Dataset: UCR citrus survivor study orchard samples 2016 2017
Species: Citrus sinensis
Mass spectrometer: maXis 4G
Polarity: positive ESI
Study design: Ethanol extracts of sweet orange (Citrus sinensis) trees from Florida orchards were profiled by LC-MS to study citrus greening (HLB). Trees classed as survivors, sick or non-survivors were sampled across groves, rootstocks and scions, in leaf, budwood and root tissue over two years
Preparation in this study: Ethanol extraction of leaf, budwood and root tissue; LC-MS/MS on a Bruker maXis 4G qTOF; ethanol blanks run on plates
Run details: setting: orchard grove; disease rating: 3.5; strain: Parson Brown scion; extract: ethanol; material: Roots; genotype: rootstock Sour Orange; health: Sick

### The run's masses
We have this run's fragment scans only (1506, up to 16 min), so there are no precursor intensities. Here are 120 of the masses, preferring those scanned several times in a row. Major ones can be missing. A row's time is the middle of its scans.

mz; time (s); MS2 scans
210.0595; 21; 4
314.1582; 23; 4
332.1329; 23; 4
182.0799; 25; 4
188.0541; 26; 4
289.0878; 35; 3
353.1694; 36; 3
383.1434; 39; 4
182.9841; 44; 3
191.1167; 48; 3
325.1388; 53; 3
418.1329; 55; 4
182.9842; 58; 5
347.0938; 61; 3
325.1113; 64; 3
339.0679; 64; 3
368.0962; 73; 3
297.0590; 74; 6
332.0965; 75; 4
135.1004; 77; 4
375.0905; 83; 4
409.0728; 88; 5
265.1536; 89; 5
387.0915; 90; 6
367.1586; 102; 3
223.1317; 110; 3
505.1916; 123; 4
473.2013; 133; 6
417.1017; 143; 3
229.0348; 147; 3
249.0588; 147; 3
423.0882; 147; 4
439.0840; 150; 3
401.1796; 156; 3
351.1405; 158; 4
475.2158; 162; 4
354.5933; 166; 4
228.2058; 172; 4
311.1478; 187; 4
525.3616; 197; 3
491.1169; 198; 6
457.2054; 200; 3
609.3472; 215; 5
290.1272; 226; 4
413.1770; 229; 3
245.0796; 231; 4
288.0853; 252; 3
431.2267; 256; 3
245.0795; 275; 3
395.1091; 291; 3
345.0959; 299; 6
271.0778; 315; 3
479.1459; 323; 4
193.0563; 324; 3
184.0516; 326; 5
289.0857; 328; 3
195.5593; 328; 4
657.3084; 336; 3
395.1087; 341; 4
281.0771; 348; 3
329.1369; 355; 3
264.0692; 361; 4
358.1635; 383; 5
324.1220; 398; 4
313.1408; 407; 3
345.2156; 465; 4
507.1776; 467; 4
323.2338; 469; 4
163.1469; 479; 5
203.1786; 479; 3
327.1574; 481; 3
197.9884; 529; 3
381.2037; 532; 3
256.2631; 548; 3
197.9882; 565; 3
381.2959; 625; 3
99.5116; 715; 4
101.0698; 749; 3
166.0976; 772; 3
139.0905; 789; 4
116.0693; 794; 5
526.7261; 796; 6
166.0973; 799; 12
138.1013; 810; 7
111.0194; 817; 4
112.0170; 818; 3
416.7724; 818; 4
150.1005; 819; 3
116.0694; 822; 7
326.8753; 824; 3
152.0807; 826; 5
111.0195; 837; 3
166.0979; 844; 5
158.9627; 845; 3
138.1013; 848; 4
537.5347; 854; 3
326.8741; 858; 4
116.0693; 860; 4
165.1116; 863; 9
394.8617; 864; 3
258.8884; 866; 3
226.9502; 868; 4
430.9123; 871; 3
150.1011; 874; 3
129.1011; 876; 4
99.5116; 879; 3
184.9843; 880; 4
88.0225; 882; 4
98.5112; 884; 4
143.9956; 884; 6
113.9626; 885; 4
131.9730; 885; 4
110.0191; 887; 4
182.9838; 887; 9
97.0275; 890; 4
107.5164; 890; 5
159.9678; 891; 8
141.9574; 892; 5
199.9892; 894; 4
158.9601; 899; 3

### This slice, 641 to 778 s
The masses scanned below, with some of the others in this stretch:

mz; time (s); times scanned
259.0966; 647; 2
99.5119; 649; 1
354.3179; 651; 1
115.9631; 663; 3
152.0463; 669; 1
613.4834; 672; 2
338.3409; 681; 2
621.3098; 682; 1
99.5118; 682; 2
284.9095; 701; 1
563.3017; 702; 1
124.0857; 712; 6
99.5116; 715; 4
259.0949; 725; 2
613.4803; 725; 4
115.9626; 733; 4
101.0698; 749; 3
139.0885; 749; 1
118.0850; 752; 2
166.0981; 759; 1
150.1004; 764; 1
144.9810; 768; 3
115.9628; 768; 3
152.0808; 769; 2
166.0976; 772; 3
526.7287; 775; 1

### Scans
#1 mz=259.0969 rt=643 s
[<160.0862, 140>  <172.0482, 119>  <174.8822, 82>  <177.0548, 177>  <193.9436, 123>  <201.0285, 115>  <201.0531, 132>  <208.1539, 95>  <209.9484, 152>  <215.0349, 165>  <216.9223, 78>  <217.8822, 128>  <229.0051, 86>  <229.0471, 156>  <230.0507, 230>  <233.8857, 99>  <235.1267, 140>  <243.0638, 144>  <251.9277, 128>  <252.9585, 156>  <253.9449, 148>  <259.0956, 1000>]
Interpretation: Ion formula probably C15H15O4+.

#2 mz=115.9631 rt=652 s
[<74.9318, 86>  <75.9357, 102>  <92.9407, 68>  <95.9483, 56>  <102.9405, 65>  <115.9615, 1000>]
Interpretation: Likely inorganic or metal-containing ion. A better scan would help confirm this. Confidence 0.74.

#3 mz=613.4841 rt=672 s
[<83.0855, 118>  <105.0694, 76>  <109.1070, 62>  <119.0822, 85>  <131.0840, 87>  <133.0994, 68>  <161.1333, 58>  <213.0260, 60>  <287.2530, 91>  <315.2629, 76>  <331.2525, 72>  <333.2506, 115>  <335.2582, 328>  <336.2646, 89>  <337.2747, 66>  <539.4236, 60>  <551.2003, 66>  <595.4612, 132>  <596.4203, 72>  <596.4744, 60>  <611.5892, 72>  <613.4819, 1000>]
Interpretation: Ion formula probably C39H65O5+.

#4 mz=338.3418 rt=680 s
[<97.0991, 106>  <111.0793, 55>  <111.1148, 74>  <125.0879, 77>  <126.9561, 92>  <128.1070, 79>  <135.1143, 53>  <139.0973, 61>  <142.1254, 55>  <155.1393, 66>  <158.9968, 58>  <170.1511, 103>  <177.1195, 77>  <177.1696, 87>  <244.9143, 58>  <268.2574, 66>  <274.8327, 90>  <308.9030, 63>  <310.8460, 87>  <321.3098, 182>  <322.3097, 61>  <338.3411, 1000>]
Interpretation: Tentatively the lipid FA 22:1 amide (C22H43NO, [M+H]+).

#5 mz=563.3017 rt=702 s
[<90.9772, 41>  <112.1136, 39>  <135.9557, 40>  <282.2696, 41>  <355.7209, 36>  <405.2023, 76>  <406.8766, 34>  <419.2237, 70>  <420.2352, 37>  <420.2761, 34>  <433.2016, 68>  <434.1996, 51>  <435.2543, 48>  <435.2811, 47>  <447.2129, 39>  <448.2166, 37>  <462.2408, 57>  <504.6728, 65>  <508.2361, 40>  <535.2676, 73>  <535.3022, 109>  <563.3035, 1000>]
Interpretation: Precursor loses CO to 535.3022, C2H4 to 535.2676.

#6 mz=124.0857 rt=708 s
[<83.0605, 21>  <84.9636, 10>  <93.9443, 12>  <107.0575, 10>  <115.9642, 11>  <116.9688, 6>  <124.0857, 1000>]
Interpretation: Ion formula probably C6H10N3+. A better scan would help confirm this.

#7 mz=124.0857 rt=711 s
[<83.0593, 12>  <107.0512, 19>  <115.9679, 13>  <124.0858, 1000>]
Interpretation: Ion formula C6H10N3+; adduct and structure open. A better scan would help confirm this.

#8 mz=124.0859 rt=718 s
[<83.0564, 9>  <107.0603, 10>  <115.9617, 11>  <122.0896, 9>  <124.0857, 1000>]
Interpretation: Ion formula probably C6H10N3+. A better scan would help confirm this.

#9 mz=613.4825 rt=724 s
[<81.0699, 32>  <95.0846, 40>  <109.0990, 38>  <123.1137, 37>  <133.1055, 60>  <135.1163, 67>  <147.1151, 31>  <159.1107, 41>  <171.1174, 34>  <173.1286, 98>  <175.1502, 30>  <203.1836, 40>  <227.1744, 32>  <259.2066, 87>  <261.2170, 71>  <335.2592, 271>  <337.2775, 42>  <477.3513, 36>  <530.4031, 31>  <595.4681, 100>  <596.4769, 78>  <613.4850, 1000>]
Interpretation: Precursor loses H2O to 595.4681. Low-mass fragments fit 135.1163 C10H15+, 95.0846 C7H11+, 81.0699 C6H9+.

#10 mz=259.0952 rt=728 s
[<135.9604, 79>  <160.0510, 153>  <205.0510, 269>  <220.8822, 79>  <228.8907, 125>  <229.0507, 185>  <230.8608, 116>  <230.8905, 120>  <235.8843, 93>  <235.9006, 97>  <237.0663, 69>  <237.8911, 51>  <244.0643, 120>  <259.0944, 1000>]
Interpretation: Ion formula C15H15O4+; adduct and structure open. A better scan would help confirm this.

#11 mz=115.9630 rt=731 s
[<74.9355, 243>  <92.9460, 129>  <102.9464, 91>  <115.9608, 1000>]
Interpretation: Likely inorganic or metal-containing ion. A better scan would help confirm this. Confidence 0.78.

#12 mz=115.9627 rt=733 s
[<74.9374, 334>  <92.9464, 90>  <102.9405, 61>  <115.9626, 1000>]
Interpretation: Likely inorganic or metal-containing ion. A better scan would help confirm this. Confidence 0.78.

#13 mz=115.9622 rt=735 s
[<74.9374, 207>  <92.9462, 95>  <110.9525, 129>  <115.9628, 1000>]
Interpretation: Likely inorganic or metal-containing ion. Confidence 0.80.

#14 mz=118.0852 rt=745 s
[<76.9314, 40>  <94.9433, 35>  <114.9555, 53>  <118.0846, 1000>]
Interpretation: Ion formula C5H12NO2+; adduct and structure open. A better scan would help confirm this.

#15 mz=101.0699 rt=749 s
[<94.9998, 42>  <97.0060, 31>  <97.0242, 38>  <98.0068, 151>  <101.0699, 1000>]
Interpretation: Ion formula probably C4H9N2O+. A better scan would help confirm this.

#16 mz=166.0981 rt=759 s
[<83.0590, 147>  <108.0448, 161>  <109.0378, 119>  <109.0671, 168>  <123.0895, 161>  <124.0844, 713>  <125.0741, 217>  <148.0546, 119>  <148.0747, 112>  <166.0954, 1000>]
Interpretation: Ion formula probably C8H12N3O+. A better scan would help confirm this.

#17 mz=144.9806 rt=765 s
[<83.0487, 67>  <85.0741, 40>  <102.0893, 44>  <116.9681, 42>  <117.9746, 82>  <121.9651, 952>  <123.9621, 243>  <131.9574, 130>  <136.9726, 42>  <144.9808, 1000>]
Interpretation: Likely inorganic or metal-containing ion. Confidence 0.80.

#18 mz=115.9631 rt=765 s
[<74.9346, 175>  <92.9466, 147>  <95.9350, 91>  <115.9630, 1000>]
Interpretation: Likely inorganic or metal-containing ion. Confidence 0.80.

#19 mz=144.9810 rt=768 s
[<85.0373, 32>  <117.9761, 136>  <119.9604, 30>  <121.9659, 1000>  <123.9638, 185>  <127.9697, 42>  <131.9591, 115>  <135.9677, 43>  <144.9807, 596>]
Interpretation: Likely inorganic or metal-containing ion. Confidence 0.80.

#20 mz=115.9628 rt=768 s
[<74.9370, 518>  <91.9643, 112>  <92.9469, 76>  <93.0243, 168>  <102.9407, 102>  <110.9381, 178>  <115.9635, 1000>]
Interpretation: Likely inorganic or metal-containing ion. Confidence 0.80.

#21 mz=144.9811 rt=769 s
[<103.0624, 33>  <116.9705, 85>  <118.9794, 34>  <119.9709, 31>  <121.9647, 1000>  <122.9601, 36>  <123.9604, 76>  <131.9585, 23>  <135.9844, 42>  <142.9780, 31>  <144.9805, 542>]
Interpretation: Likely inorganic or metal-containing ion. Confidence 0.80.

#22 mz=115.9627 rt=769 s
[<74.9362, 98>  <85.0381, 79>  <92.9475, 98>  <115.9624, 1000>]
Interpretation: Likely inorganic or metal-containing ion. A better scan would help confirm this. Confidence 0.78.

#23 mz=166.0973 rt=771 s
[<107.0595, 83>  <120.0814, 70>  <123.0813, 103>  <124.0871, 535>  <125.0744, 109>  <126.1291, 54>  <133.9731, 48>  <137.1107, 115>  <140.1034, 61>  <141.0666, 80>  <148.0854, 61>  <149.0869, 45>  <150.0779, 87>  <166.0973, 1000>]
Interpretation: Ion C8H12N3O+, likely [M+H]+ of C8H11N3O; structure open.

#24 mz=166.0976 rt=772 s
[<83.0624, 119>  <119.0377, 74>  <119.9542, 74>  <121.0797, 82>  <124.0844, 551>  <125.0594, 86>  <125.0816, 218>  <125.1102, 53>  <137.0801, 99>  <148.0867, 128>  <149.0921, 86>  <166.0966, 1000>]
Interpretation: Ion formula C8H12N3O+; adduct and structure open. A better scan would help confirm this.

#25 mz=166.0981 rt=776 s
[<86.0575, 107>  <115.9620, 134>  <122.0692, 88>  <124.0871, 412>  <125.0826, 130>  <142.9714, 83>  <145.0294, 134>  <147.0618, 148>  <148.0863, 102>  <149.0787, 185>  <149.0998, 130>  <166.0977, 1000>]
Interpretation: Ion formula probably C8H12N3O+. A better scan would help confirm this.

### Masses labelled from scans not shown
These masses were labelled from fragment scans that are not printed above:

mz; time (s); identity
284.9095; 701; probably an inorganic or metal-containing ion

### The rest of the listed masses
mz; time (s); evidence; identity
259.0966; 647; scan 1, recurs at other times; tentatively C15H15O4+ (perhaps background, or a peak's tail)
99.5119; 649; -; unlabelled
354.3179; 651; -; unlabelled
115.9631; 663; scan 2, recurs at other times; probably an inorganic or metal-containing ion (perhaps background, or a peak's tail)
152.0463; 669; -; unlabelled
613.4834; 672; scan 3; tentatively C39H65O5+
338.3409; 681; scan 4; tentatively FA 22:1 amide, C22H43NO [M+H]+, usually a lab contaminant
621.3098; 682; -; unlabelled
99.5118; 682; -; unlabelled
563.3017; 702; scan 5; unlabelled
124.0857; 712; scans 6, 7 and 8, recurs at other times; tentatively C6H10N3+ (perhaps background, or a peak's tail)
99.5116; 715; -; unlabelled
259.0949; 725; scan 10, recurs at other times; probably C15H15O4+ (perhaps background, or a peak's tail)
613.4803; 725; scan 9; unlabelled
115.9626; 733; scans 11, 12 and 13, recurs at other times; probably an inorganic or metal-containing ion (perhaps background, or a peak's tail)
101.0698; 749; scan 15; tentatively C4H9N2O+
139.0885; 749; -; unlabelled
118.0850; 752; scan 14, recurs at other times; probably C5H12NO2+ (perhaps background, or a peak's tail)
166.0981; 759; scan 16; tentatively C8H12N3O+
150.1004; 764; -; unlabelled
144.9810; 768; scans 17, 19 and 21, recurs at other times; probably an inorganic or metal-containing ion (perhaps background, or a peak's tail)
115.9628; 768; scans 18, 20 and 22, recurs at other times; probably an inorganic or metal-containing ion (perhaps background, or a peak's tail)
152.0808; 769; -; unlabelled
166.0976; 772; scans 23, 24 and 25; probably C8H11N3O [M+H]+
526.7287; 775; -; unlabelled